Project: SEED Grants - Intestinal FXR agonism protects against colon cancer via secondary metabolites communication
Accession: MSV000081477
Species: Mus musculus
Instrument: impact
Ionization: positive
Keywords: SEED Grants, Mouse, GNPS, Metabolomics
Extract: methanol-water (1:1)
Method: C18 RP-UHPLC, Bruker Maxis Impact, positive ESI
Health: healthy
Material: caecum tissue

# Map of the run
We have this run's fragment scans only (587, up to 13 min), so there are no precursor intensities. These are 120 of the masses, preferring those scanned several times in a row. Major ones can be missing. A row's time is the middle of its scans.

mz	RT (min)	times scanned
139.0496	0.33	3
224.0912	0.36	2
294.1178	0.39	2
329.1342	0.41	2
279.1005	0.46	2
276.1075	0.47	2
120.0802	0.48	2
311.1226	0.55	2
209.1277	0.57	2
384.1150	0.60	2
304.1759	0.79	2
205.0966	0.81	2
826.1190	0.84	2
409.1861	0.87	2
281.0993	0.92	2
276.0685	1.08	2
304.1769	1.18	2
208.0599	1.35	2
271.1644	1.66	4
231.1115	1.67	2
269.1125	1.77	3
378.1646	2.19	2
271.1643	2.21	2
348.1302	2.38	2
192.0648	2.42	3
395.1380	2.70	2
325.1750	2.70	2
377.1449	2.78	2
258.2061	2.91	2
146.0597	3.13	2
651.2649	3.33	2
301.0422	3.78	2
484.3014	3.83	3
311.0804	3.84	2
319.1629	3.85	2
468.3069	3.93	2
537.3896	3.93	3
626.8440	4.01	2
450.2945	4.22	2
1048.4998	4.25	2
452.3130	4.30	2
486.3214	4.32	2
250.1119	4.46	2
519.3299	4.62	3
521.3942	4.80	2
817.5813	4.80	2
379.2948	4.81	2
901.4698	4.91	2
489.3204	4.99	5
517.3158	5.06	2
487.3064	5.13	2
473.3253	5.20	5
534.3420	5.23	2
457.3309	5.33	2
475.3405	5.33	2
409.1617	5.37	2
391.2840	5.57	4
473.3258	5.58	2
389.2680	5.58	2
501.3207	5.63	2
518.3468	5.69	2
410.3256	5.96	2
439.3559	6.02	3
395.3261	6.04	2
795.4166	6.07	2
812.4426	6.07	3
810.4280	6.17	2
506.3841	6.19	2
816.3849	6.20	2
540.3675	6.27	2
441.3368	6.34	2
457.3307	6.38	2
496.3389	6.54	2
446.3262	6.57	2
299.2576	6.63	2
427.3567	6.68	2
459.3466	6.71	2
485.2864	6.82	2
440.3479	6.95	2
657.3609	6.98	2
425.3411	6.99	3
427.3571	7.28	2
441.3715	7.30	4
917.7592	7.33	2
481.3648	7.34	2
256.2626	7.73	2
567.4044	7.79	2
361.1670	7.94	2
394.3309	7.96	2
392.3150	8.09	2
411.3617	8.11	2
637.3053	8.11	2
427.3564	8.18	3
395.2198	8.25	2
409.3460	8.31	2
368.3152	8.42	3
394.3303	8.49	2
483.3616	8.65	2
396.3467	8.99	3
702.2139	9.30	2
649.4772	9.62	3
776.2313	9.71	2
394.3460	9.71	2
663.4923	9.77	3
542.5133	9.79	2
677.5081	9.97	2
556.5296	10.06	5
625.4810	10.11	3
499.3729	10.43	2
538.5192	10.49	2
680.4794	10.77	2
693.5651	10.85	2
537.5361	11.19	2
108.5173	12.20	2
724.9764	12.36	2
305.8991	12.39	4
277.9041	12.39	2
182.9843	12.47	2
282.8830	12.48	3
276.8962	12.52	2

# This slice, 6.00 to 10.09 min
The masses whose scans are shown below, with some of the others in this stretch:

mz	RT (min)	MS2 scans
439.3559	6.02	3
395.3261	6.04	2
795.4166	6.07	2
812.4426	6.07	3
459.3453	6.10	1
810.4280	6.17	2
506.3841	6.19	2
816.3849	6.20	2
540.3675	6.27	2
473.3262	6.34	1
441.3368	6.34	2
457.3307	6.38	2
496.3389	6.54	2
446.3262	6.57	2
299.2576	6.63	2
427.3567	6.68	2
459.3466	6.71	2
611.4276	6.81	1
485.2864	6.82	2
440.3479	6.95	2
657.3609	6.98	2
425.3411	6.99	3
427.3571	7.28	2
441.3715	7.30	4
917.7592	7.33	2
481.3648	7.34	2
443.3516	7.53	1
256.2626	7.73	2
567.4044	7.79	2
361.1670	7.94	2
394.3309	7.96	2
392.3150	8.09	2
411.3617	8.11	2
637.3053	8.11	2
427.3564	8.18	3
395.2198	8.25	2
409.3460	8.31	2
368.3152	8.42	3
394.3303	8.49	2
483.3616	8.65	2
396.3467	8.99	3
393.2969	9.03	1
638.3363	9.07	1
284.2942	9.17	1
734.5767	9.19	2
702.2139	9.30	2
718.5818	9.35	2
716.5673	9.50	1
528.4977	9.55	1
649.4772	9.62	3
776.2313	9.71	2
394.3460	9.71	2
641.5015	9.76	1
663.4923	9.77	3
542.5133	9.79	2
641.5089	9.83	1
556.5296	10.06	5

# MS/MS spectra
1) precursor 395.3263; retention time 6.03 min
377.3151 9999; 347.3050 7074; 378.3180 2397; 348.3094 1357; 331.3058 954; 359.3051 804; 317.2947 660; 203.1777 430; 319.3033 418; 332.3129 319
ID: Assigned ions: 377.3151 C23H41N2O2+, 347.3050 C22H39N2O+. C23H43N2O3+; most likely C23H42N2O3 as [M+H]+. No structure assigned. Confidence 0.96.

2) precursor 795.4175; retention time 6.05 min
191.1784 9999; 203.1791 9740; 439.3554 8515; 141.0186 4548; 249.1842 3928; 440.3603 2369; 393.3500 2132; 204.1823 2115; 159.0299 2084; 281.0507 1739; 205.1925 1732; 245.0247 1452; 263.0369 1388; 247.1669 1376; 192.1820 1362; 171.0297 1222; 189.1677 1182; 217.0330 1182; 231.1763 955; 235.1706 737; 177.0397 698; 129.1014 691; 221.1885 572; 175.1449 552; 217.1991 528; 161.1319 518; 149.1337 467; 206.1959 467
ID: Peaks explained: 439.3554 C30H47O2+, 393.3500 C29H45+, 249.1842 C16H25O2+, 203.1791 C15H23+, 191.1784 C14H23+, 141.0186 C6H5O4+. [M+H]+ of C41H62O15; a weak lead is Betavulgaroside IV, CC1(C)CCC2(C(=O)O)CCC3(C)C(=CCC4C5(C)CCC(OC6OC(C(=O)O)C(O)C(OC(OCC(=O)O)C(O)C(=O)O)C6O)C(C)(C)C5CCC43C)C2C1 or something close to it. Confidence 0.68.

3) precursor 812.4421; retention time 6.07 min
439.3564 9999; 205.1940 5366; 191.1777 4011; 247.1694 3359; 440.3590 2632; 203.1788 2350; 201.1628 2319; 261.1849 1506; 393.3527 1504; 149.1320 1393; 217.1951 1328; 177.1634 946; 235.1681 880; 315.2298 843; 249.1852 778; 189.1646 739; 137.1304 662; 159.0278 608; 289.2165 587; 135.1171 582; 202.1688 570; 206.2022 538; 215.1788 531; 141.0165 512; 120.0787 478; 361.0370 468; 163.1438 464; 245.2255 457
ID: Elutes with scan 2, and the two masses fit one molecule, C41H62O15, as [M+H]+ there and [M+NH4]+ here. That would make the ion C41H66NO15+.
Ranked candidates for C41H62O15 [M+NH4]+: Betavulgaroside IV, CC1(C)CCC2(C(=O)O)CCC3(C)C(=CCC4C5(C)CCC(OC6OC(C(=O)O)C(O)C(OC(OCC(=O)O)C(O)C(=O)O)C6O)C(C)(C)C5CCC43C)C2C1 43%; CC1C(OC2OC(C(=O)O)C(O)C(O)C2OC2OC(C(=O)O)C(O)C(O)C2O)CCC2(C)C1CCC1(C)C2CC=C2C3CC(C)(C(=O)O)CCC3(C)CCC21C 7%; none of these 50%

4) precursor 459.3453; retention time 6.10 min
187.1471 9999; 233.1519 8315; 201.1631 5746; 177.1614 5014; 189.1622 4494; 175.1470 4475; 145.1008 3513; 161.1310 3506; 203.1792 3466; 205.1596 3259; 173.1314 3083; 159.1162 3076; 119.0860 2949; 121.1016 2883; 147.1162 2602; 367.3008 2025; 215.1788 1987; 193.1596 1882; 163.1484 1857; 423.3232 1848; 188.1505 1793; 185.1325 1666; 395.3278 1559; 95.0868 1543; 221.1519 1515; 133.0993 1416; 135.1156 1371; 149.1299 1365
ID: Fragment formulas: 233.1519 C15H21O2+, 201.1631 C15H21+, 187.1471 C14H19+, 175.1470 C13H19+. C29H47O4+; most likely C29H46O4 as [M+H]+. No structure assigned. Confidence 0.96. Likely class: Prenol lipids.

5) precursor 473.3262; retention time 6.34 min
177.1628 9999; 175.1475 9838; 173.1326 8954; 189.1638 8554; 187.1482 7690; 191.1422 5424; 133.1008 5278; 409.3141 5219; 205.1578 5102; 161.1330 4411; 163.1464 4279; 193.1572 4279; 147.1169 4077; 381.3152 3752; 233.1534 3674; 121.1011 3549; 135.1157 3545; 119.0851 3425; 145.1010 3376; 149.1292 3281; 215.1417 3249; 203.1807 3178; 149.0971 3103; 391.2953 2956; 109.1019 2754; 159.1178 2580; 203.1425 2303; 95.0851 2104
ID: Assigned ions: 189.1638 C14H21+, 177.1628 C13H21+, 175.1475 C13H19+, 173.1326 C13H17+. C29H45O5+; most likely C29H44O5 as [M+H]+. No structure assigned. Confidence 0.96. Likely class: Prenol lipids.

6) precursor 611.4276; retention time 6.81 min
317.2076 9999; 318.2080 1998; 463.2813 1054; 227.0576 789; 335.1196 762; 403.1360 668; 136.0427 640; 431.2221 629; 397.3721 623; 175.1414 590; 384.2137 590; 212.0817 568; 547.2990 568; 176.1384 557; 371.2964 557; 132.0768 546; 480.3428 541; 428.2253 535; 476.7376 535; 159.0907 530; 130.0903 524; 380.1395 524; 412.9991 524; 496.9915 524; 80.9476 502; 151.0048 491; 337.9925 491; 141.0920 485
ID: Best ion formula, uncertain: C36H60NaO6+. This ion alone may not settle the call. Confidence 0.58.

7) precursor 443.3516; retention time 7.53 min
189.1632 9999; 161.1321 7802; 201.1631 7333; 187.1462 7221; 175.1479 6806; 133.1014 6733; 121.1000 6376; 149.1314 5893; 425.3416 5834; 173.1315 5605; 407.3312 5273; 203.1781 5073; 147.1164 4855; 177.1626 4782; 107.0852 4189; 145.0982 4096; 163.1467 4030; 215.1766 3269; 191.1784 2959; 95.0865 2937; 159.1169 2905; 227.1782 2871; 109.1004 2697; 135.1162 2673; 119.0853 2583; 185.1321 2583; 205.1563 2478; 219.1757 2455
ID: Peaks explained: 189.1632 C14H21+, 161.1321 C12H17+. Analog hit: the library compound | C=C(C)C1CCC2(C(=O)O)CCC3(C)C(CCC4C5(C)CCC(=O)C(C)(C)C5C(O)CC43C)C12 | [M+H]+ | delta -27.9949 | -CO. So [M+H]+ of C29H46O3. Treat the relationship as a lead only.

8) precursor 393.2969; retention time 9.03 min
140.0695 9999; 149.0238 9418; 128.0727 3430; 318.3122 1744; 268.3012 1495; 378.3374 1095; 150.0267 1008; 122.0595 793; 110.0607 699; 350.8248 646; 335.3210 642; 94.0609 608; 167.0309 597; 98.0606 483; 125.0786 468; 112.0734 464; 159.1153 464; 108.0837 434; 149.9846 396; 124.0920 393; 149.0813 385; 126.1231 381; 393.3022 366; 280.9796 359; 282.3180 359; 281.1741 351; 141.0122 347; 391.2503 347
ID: Best ion formula, uncertain: C22H42NaO4+. A better scan would help confirm this. Much of the strong signal is not assigned to this ion.

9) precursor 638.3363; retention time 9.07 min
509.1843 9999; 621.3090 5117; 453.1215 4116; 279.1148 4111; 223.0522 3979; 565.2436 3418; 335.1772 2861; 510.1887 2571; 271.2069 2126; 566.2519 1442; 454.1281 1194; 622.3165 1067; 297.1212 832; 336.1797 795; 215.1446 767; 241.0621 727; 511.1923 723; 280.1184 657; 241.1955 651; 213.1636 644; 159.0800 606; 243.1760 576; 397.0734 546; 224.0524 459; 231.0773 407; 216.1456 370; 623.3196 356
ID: Mass differences fit NH3 to 621.3090. Peaks explained: 621.3090 C33H51O7P2+, 509.1843 C25H35O7P2+, 453.1215 C21H27O7P2+, 241.1955 C18H25+, 241.0621 C11H14O4P+, 223.0522 C11H12O3P+. Tentatively CC(C)(C)c1ccc(OP2OCC3(CO2)COP(=O)(Oc2ccc(C(C)(C)C)cc2C(C)(C)C)OC3)c(C(C)(C)C)c1 (C33H50O7P2, [M+NH4]+). Confidence 0.52.
Ranked candidates for C33H50O7P2 [M+NH4]+: CC(C)(C)c1ccc(OP2OCC3(CO2)COP(=O)(Oc2ccc(C(C)(C)C)cc2C(C)(C)C)OC3)c(C(C)(C)C)c1 52%; none of these 48%

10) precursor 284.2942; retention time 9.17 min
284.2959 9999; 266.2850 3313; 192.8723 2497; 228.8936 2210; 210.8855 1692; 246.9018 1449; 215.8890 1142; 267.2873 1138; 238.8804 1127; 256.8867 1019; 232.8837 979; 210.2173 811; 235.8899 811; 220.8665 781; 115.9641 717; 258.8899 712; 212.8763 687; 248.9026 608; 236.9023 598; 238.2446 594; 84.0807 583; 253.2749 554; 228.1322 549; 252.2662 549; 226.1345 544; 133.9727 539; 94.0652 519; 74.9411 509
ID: Small ions: 84.0807 C5H10N+. Possible markers: 84.0807 (lysine or pipecolate immonium). No formula scored well. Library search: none.

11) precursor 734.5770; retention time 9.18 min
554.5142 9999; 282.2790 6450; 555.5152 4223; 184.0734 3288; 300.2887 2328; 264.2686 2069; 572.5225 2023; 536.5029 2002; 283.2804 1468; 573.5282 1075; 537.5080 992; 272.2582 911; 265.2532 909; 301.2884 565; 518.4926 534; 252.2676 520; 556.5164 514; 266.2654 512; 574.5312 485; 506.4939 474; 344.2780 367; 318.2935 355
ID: Mass differences fit C6H10O5 to 572.5225, C6H12O6 to 554.5142. No formula scored well. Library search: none.

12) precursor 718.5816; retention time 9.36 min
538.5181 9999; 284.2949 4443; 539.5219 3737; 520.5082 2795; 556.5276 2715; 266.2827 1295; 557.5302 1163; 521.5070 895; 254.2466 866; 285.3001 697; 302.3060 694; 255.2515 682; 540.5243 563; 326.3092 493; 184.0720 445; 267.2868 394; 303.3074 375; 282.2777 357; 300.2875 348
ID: Mass differences fit C6H10O5 to 556.5276, C6H12O6 to 538.5181. Fragment formulas: 556.5276 C34H70NO4+, 538.5181 C34H68NO3+, 520.5082 C34H66NO2+, 284.2949 C18H38NO+. Probably HexCer 34:0;O3, C40H79NO9, as [M+H]+. Confidence 0.75.

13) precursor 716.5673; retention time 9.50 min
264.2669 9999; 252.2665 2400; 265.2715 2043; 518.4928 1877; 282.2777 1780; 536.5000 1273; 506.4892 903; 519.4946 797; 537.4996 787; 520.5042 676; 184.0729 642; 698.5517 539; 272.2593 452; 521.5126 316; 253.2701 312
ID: Assigned ions: 698.5517 C40H76NO8+, 537.4996 C38H65O+, 536.5000 C34H66NO3+, 518.4928 C34H64NO2+, 282.2777 C18H36NO+, 264.2669 C18H34N+. Probably HexCer 34:1;O3, C40H77NO9, as [M+H]+. Confidence 0.70.

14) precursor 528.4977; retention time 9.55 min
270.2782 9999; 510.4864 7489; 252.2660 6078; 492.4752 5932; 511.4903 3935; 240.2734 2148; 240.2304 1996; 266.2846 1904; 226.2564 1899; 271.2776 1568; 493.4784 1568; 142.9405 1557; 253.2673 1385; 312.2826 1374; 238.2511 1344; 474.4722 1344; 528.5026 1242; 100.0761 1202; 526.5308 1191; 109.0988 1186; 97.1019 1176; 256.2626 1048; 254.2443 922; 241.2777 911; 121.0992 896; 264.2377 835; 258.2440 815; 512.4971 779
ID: Mass differences fit H2O to 510.4864, 2 H2O to 492.4752. C32H66NO4+; most likely C32H65NO4 as [M+H]+. No structure assigned. A better scan would help confirm this. Confidence 0.73.

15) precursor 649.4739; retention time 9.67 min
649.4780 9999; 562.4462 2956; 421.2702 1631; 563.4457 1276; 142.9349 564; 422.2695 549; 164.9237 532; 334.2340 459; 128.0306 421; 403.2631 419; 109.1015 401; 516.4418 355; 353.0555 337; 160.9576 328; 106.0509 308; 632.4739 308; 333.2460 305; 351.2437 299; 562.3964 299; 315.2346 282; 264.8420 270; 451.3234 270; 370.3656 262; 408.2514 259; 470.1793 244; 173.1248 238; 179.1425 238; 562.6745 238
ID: The ion is C35H66N2NaO7+. A better scan would help confirm this.

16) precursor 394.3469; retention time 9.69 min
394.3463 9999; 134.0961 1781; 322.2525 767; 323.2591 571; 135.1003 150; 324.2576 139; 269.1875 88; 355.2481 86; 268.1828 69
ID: Assigned ions: 322.2525 C23H32N+, 134.0961 C9H12N+. [M+H]+ of C28H43N, probably DODPA, CC(C)(C)CC(C)(C)c1ccc(Nc2ccc(C(C)(C)CC(C)(C)C)cc2)cc1. Confidence 0.71. Likely class: Benzene and substituted derivatives.
Ranked candidates for C28H43N [M+H]+: DODPA, CC(C)(C)CC(C)(C)c1ccc(Nc2ccc(C(C)(C)CC(C)(C)C)cc2)cc1 71%; CCCCCC(C)(C)c1ccc(Nc2ccc(C(C)(C)CCCCC)cc2)cc1 12%; CCC(C)(C)C(C)(C)c1ccc(Nc2ccc(C(C)(C)C(C)(C)CC)cc2)cc1 4%; none of these 13%

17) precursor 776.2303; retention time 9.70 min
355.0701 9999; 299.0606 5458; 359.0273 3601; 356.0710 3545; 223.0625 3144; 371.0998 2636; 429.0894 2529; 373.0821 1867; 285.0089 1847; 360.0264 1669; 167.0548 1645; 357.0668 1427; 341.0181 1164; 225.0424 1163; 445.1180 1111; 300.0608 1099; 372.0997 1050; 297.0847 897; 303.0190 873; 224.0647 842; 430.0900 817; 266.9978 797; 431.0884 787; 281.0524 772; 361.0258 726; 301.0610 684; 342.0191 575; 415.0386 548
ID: Reads as siloxane background ion. Confidence 0.95.

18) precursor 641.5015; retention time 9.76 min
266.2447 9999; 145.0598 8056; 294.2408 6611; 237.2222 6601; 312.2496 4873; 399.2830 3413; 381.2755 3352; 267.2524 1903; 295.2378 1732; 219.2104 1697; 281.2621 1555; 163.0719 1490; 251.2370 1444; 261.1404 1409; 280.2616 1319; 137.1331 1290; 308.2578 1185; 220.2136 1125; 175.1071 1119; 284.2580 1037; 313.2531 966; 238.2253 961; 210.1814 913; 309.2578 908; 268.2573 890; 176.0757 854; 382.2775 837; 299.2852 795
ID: Small ions: 145.0598 C5H9N2O3+. No formula scored well. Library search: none.

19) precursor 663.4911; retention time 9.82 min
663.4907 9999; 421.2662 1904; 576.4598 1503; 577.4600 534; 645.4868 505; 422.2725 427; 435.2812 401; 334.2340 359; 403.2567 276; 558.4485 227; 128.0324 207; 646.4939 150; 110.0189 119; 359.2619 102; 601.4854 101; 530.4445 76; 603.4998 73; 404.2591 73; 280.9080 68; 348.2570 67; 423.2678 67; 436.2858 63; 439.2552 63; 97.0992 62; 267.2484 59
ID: Fragment formulas: 435.2812 C22H40N2NaO5+, 421.2662 C21H38N2NaO5+, 334.2340 C18H33NNaO3+. [M+Na]+ of C36H68N2O7; a weak lead is Topostin D (D640), CCCCCCCCCCCCCC(CC(=O)NCC(=O)NC(CO)C(=O)O)OC(=O)CCCCCCCCCCCC(C)C or something close to it. Confidence 0.52. Likely class: Carboxylic acids and derivatives.

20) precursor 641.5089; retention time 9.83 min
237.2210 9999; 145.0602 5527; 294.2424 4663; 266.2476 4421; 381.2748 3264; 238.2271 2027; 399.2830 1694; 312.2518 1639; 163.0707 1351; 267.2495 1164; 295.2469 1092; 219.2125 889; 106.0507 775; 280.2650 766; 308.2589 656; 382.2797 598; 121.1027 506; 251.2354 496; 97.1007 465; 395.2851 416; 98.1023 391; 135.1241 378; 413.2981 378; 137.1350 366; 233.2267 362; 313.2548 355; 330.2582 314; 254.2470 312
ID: Appears at about the same time as scan 19, and together they fit one molecule, C36H68N2O7, as [M+Na]+ there and [M+H]+ here. That would make the ion C36H69N2O7+.
Ranked candidates for C36H68N2O7 [M+H]+: Topostin D (D640), CCCCCCCCCCCCCC(CC(=O)NCC(=O)NC(CO)C(=O)O)OC(=O)CCCCCCCCCCCC(C)C 21%; CC(C)CCCCCCCCCCCC(=O)OC(CCCCCCCCCCC(C)C)CC(=O)NCC(=O)NC(CO)C(=O)O 20%; NAGlySer 15:0/16:0, CCCCCCCCCCCCCCC(=O)OC(CCCCCCCC)CCCCCCC(=O)NCC(=O)NC(CO)C(=O)O 13%; none of these 46%

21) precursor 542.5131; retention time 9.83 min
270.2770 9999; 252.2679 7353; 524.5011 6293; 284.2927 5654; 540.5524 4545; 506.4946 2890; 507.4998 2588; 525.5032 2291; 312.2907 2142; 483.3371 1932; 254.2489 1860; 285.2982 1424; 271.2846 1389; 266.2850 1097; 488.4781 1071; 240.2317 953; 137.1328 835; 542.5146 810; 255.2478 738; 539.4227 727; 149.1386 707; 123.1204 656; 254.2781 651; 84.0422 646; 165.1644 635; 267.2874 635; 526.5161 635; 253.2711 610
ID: Mass differences fit H2O to 524.5011. The ion is C33H68NO4+. A better scan would help confirm this.

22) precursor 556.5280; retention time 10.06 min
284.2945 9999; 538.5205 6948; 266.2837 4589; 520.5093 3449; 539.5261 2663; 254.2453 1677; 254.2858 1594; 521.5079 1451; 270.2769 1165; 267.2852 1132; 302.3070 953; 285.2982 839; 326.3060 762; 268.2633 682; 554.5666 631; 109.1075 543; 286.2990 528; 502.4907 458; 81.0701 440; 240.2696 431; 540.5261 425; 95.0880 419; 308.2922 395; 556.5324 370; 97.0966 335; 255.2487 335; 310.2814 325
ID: Fragments: 520.5093 C34H66NO2+, 284.2945 C18H38NO+, 268.2633 C17H34NO+, 266.2837 C18H36N+, 81.0701 C6H9+. Probably Cer 34:0;O3, C34H69NO4, as [M+H]+. Confidence 0.85.

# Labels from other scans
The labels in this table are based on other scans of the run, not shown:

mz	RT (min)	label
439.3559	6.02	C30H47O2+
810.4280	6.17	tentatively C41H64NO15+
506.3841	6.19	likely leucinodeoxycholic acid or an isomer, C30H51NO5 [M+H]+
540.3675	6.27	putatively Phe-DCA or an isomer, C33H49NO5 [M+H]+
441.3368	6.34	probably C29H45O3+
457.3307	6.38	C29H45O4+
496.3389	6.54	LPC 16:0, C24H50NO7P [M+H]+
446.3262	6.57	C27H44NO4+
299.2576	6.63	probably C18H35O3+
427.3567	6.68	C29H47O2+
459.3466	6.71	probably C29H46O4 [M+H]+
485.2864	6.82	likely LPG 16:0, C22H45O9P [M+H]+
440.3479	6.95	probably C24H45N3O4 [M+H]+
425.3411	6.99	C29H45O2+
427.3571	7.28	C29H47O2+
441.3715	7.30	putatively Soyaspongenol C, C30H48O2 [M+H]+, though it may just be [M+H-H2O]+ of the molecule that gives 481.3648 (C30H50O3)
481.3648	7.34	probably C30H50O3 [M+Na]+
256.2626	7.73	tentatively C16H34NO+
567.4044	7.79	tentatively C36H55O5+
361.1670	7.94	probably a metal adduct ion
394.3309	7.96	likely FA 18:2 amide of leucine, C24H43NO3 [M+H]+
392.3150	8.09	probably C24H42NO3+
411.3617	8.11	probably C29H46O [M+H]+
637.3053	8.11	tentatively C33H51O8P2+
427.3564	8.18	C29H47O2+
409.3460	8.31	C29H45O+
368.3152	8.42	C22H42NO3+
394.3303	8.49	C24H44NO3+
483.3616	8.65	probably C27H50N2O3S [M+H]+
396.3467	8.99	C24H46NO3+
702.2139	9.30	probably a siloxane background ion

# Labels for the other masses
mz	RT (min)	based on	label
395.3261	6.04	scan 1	probably C23H42N2O3 [M+H]+
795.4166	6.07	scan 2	tentatively Betavulgaroside IV or an isomer, C41H62O15 [M+H]+
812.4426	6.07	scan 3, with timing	probably [M+NH4]+ of the molecule that gives 795.4166 (tentatively Betavulgaroside IV or an isomer)
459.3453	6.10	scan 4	probably C29H46O4 [M+H]+
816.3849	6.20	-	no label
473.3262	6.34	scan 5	probably C29H44O5 [M+H]+
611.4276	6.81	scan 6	tentatively C36H60NaO6+
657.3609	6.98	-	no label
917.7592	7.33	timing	probably [2M+H]+ of the molecule that gives 481.3648 (C30H50O3)
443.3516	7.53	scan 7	probably C29H46O3 [M+H]+
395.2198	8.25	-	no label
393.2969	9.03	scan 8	tentatively C22H42NaO4+ (the spectrum may be mixed)
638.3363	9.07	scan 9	tentatively CC(C)(C)c1ccc(OP2OCC3(CO2)COP(=O)(Oc2ccc(C(C)(C)C)cc2C(C)(C)C)OC3)c(C(C)(C)C)c1, C33H50O7P2 [M+NH4]+, usually a lab contaminant
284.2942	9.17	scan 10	no label
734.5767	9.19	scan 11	no label
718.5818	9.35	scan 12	likely HexCer 34:0;O3, C40H79NO9 [M+H]+
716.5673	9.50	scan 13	likely HexCer 34:1;O3, C40H77NO9 [M+H]+
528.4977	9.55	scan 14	probably C32H65NO4 [M+H]+
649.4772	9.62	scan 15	probably C35H66N2NaO7+
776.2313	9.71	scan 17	probably a siloxane background ion
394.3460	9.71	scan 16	likely DODPA, C28H43N [M+H]+, usually a lab contaminant
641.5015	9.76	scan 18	no label
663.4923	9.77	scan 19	tentatively Topostin D (D640) or an isomer, C36H68N2O7 [M+Na]+
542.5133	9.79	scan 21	probably C33H68NO4+
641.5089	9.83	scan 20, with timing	probably [M+H]+ of the molecule that gives 663.4923 (tentatively Topostin D (D640) or an isomer)
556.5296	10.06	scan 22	likely Cer 34:0;O3, C34H69NO4 [M+H]+

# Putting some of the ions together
- At 6.07 min, 2 masses probably come from one molecule, tentatively Betavulgaroside IV or an isomer (C41H62O15): 795.4166 [M+H]+ and 812.4426 [M+NH4]+.
- At 7.34 min, 2 masses probably come from one molecule, C30H50O3: 481.3648 [M+Na]+ and 917.7592 [2M+H]+.
- At 9.77 min, 2 masses probably come from one molecule, tentatively Topostin D (D640) or an isomer (C36H68N2O7): 663.4923 [M+Na]+ and 641.5089 [M+H]+.